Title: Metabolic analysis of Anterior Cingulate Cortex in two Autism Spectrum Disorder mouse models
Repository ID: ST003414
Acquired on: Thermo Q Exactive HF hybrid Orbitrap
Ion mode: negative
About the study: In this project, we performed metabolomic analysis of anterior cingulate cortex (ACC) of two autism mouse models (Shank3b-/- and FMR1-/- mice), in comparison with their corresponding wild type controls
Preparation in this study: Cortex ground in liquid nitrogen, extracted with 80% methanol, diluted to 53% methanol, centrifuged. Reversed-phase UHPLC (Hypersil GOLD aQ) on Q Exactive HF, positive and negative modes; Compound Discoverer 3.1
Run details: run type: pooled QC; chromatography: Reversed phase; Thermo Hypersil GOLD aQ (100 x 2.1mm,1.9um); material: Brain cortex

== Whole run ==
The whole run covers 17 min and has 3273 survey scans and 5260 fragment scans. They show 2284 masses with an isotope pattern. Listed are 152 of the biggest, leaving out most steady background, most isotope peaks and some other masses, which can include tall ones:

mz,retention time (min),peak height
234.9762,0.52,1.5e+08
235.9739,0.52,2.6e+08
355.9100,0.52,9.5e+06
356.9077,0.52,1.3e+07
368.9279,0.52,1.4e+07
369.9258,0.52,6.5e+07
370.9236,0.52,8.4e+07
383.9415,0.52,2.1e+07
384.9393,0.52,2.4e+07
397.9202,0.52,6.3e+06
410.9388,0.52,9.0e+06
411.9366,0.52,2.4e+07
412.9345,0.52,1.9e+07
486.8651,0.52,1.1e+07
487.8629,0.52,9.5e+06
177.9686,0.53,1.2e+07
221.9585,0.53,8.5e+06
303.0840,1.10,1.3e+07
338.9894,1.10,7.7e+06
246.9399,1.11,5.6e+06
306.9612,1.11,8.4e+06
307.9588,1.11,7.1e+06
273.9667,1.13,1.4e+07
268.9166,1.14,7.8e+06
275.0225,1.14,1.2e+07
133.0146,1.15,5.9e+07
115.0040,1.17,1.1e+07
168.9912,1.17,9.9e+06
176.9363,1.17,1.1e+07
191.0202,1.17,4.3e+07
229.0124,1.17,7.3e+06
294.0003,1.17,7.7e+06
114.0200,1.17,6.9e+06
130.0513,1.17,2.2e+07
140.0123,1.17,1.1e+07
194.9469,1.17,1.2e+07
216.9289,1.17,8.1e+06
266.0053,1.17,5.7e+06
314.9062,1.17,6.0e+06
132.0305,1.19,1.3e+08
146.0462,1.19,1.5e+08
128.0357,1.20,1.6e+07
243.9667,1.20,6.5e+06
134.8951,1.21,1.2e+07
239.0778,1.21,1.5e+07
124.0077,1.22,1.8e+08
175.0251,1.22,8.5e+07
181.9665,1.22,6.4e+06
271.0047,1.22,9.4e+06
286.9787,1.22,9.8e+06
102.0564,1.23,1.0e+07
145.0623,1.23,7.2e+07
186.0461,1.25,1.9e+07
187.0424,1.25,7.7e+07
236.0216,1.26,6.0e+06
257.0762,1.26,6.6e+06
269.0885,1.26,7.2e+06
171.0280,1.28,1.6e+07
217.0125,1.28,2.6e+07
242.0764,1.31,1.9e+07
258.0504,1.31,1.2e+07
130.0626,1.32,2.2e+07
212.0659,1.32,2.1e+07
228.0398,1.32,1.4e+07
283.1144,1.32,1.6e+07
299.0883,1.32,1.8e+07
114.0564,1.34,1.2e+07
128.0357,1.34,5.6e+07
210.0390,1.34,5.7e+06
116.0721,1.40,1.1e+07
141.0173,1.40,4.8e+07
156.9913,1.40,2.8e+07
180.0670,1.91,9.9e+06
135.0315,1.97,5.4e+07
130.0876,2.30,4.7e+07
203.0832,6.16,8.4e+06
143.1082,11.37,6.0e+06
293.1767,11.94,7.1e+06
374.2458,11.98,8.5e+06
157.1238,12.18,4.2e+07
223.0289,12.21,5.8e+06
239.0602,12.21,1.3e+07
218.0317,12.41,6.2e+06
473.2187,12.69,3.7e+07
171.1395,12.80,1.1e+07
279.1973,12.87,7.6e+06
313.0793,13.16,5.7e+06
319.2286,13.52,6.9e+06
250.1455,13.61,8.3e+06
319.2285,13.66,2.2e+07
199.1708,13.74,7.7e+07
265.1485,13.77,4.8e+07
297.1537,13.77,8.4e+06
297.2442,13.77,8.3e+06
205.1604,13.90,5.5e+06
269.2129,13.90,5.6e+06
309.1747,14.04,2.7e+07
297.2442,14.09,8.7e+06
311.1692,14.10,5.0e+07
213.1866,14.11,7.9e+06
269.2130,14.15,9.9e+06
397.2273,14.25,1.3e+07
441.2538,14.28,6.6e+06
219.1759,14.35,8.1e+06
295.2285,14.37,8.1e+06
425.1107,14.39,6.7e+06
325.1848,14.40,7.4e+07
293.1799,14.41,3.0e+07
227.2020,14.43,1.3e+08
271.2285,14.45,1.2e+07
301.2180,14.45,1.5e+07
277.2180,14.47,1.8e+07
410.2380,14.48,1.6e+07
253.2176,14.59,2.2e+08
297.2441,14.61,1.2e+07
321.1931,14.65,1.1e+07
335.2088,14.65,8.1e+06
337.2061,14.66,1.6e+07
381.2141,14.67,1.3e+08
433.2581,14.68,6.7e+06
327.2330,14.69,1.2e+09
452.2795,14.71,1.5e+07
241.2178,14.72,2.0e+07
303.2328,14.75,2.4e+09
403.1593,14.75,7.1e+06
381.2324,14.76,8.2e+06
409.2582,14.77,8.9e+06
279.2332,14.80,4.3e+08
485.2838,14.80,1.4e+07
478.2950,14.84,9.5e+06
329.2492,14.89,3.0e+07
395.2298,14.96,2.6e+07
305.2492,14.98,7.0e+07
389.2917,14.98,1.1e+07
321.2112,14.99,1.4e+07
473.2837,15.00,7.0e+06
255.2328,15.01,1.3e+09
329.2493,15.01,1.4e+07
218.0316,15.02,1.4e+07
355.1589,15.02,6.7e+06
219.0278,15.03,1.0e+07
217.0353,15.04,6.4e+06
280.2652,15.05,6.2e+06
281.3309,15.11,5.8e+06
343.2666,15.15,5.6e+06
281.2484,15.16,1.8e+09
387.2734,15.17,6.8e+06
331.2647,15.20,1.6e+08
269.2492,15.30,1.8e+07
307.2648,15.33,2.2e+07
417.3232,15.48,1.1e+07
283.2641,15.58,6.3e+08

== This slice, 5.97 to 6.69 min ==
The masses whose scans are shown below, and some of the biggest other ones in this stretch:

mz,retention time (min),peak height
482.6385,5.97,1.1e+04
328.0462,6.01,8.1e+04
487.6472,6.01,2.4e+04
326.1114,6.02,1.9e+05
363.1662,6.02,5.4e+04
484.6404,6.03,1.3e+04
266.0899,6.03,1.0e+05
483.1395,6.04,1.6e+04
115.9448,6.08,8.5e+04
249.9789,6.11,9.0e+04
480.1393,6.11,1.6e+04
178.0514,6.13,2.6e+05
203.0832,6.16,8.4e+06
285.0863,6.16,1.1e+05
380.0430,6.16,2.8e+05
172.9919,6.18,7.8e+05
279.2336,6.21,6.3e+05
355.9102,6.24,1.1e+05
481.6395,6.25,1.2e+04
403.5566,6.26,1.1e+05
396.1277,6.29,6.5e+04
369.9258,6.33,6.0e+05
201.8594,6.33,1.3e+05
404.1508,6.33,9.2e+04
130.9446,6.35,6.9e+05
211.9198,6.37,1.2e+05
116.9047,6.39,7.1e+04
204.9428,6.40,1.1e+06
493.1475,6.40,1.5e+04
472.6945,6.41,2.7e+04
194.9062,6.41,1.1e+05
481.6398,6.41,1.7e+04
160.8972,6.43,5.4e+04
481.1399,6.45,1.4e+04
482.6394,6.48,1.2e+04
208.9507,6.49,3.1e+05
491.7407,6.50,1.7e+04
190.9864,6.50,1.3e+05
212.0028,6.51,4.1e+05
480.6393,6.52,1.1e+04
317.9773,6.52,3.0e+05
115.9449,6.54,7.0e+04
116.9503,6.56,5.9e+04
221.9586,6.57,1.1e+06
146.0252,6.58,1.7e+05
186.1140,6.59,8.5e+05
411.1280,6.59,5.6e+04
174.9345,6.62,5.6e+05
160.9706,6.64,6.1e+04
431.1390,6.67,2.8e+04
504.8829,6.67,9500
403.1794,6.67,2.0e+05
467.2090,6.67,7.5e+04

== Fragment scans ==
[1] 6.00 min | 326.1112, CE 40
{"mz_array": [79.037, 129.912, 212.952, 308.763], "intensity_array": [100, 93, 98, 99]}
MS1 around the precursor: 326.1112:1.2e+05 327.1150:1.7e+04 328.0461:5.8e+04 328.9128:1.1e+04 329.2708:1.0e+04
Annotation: Tentative composition C12H16N5O6-. Another ion of the same compound would help confirm this. Much of the strong signal is not assigned to this ion.

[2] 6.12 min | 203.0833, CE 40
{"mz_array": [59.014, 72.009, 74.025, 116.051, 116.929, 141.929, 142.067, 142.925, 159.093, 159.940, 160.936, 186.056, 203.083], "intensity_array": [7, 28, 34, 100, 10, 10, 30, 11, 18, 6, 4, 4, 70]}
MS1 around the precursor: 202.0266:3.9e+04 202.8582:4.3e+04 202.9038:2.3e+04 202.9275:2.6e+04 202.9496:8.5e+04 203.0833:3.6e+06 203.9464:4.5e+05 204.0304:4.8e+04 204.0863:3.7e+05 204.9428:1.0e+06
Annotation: Level 2: Tryptophan | C11H12N2O2 | [M-H]- | NC(Cc1c[nH]c2ccccc12)C(=O)O. Class: Organoheterocyclic compounds / Indoles and derivatives.

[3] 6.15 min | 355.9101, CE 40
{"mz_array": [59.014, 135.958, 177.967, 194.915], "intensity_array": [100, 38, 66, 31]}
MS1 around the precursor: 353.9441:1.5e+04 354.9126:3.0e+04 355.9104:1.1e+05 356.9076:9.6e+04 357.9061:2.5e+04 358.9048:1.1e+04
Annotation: Reads as inorganic or metal-containing ion. (p = 0.65)

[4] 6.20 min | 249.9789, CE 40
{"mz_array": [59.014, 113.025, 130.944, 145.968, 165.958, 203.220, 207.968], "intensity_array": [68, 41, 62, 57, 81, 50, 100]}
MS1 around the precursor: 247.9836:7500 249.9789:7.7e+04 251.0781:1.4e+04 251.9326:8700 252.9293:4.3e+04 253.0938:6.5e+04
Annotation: Reads as inorganic or metal-containing ion. (p = 0.80)

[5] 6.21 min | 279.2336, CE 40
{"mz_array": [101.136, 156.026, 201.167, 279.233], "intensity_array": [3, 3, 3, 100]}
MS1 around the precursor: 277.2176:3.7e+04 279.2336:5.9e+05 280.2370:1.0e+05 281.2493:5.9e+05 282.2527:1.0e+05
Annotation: Composition C18H31O2-; not identified further.

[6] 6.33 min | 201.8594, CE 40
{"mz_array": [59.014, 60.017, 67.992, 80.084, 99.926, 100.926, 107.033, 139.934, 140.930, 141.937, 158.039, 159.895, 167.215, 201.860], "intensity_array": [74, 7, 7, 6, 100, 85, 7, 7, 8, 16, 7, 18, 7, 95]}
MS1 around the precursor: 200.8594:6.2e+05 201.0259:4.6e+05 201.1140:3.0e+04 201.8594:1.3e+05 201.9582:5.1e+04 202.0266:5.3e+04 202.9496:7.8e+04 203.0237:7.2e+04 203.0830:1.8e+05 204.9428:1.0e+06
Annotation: Reads as inorganic or metal-containing ion. (p = 0.80) The spectrum may be mixed.

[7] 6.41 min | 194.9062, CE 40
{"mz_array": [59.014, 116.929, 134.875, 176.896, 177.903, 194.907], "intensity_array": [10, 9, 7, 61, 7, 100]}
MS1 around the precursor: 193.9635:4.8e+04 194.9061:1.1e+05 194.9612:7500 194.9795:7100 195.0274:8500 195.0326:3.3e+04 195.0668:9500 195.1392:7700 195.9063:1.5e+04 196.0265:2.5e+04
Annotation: Reads as inorganic or metal-containing ion. (p = 0.80)

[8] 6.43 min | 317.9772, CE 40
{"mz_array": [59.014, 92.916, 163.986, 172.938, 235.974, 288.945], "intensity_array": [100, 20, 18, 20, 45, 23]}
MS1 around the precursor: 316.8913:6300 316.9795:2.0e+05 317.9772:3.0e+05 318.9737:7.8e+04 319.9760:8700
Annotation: Reads as salt cluster ion (C6H11NO8PNaK-). (p = 0.84)

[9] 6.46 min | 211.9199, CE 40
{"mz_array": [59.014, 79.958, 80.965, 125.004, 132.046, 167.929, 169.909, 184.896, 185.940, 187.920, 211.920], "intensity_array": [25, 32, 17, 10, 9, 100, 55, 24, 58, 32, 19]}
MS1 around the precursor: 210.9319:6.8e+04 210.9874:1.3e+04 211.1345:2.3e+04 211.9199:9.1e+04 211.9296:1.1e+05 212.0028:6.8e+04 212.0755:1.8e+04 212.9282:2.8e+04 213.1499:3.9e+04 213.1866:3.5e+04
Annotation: Reads as inorganic or metal-containing ion. (p = 0.80) The spectrum may be mixed.

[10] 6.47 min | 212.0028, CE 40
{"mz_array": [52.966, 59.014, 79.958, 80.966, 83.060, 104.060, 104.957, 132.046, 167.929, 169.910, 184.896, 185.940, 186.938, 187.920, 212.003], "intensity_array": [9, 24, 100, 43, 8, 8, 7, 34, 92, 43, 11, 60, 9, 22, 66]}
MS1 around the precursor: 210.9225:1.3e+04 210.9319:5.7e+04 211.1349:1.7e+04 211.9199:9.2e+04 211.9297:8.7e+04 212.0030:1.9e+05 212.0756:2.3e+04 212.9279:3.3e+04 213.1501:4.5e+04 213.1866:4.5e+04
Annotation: Losses from the precursor: SO3 to 132.046. Tentative composition C8H6NO4S-. This spectrum alone may not be enough to confirm it. The spectrum may be mixed.

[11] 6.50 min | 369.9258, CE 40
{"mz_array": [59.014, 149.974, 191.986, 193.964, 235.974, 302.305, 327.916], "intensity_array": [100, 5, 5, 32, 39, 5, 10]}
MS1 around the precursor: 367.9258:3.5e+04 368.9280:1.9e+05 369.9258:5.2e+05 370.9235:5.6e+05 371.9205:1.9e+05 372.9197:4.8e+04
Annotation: Reads as inorganic or metal-containing ion. (p = 0.80)

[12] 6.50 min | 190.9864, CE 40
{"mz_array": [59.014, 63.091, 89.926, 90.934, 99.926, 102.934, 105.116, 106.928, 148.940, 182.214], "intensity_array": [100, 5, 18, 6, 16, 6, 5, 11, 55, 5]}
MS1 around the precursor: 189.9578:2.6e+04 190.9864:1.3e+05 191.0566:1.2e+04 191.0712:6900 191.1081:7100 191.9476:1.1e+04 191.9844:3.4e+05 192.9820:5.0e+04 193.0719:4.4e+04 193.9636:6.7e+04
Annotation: Losses from the precursor: C3H6 to 148.940. No confident formula. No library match.

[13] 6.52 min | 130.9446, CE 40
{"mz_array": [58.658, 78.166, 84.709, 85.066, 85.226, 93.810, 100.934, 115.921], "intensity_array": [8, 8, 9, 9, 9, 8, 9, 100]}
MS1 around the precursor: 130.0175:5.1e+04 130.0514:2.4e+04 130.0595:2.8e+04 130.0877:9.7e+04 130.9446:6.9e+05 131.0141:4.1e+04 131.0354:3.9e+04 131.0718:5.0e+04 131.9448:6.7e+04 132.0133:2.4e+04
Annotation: Reads as inorganic or metal-containing ion. (p = 0.80)

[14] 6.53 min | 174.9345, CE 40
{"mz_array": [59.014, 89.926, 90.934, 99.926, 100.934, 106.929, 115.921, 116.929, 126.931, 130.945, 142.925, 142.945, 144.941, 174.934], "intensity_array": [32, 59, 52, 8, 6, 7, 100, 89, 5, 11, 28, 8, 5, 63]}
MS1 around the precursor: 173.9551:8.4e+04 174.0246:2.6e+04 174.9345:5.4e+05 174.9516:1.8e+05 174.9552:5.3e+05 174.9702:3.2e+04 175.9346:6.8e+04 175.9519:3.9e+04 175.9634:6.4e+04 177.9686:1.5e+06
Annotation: Reads as inorganic or metal-containing ion. (p = 0.80) The spectrum may be mixed.

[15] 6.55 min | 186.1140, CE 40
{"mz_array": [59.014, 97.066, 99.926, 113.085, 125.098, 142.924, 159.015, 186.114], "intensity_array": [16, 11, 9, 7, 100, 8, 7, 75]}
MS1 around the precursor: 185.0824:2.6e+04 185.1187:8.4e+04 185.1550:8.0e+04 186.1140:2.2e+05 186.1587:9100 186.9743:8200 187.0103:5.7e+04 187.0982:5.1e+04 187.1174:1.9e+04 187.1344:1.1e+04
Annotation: Assigned product ions: 125.098 C8H13O-, 59.014 C2H3O2-. [M-H]- of C9H17NO3; best candidate, uncertain: 9-amino-9-oxononanoic acid, NC(=O)CCCCCCCC(=O)O. (p = 0.58).
Possible structures for C9H17NO3 [M-H]- (probability): 9-amino-9-oxononanoic acid, NC(=O)CCCCCCCC(=O)O 58%; 8-amino-2-methyl-8-oxooctanoic acid, CC(CCCCCC(N)=O)C(=O)O 4%; not listed 38%

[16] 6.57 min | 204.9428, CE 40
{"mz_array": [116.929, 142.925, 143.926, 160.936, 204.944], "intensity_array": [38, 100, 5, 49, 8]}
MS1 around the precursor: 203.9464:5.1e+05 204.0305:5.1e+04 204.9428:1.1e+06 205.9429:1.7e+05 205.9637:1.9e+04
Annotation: Reads as inorganic or metal-containing ion. (p = 0.80)

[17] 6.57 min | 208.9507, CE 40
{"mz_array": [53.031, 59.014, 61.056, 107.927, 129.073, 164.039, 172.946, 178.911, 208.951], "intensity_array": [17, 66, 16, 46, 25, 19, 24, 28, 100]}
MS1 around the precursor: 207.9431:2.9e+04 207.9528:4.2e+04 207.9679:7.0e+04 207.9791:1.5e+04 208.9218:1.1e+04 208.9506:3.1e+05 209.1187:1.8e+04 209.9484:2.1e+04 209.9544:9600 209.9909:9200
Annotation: Reads as inorganic or metal-containing ion. A better scan would help confirm this. (p = 0.78)

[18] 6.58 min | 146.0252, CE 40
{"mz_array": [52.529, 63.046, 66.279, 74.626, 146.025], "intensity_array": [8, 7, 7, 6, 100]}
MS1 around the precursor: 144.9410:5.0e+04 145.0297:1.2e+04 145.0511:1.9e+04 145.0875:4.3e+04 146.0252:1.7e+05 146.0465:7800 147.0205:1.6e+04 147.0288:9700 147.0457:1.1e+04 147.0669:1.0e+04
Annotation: Composition C8H4NO2-; not identified further. A better scan would help confirm this.

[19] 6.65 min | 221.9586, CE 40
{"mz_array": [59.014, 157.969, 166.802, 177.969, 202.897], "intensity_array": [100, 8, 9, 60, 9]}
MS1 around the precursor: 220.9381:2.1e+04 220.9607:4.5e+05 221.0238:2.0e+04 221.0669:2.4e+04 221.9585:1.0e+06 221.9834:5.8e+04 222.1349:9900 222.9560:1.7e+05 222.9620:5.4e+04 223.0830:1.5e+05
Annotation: Losses from the precursor: CO2 to 177.969. No confident formula. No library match.

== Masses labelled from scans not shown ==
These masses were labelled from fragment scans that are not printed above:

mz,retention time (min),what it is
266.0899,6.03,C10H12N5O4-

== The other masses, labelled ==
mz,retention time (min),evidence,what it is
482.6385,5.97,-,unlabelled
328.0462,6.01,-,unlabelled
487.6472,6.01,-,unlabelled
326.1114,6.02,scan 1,tentatively C12H16N5O6- (the spectrum may be mixed)
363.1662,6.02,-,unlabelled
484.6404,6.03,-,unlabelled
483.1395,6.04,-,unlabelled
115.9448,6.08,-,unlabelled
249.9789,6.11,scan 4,probably an inorganic or metal-containing ion
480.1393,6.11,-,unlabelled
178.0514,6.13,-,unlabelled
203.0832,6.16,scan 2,"putatively Tryptophan, C11H12N2O2 [M-H]-"
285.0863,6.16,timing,probably [M-H+CH3COONa]- of the molecule that gives 203.0832 (putatively Tryptophan)
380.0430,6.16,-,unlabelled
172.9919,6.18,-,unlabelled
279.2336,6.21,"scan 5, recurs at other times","probably C18H31O2- (perhaps background, or a peak's tail)"
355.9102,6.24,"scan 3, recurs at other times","probably an inorganic or metal-containing ion (perhaps background, or a peak's tail)"
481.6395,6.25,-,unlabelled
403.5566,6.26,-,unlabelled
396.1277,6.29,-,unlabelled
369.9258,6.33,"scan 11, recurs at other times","probably an inorganic or metal-containing ion (perhaps background, or a peak's tail)"
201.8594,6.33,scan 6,probably an inorganic or metal-containing ion
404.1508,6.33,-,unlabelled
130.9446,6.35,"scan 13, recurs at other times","probably an inorganic or metal-containing ion (perhaps background, or a peak's tail)"
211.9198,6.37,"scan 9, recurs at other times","probably an inorganic or metal-containing ion (perhaps background, or a peak's tail)"
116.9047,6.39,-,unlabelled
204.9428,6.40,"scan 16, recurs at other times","probably an inorganic or metal-containing ion (perhaps background, or a peak's tail)"
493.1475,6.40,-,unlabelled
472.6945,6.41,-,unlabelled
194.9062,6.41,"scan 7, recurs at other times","probably an inorganic or metal-containing ion (perhaps background, or a peak's tail)"
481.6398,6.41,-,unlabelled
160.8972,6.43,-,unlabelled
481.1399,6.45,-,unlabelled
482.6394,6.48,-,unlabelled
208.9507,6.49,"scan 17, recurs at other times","probably an inorganic or metal-containing ion (perhaps background, or a peak's tail)"
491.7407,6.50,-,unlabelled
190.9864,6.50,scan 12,unlabelled
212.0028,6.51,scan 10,tentatively C8H6NO4S- (the spectrum may be mixed)
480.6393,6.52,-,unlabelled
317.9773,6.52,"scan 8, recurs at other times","probably a salt cluster ion (perhaps background, or a peak's tail)"
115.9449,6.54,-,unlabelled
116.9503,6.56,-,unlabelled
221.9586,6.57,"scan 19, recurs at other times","unlabelled (perhaps background, or a peak's tail)"
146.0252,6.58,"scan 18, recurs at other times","probably C8H4NO2- (perhaps background, or a peak's tail)"
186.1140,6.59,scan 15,"tentatively 9-amino-9-oxononanoic acid, C9H17NO3 [M-H]-"
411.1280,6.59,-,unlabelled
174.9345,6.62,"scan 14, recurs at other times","probably an inorganic or metal-containing ion (perhaps background, or a peak's tail)"
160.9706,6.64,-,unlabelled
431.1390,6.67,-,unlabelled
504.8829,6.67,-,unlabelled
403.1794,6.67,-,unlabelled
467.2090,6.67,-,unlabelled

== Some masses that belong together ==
- At 6.16 min, 2 masses probably come from one molecule, putatively Tryptophan (C11H12N2O2): 203.0832 [M-H]- and 285.0863 [M-H+CH3COONa]-.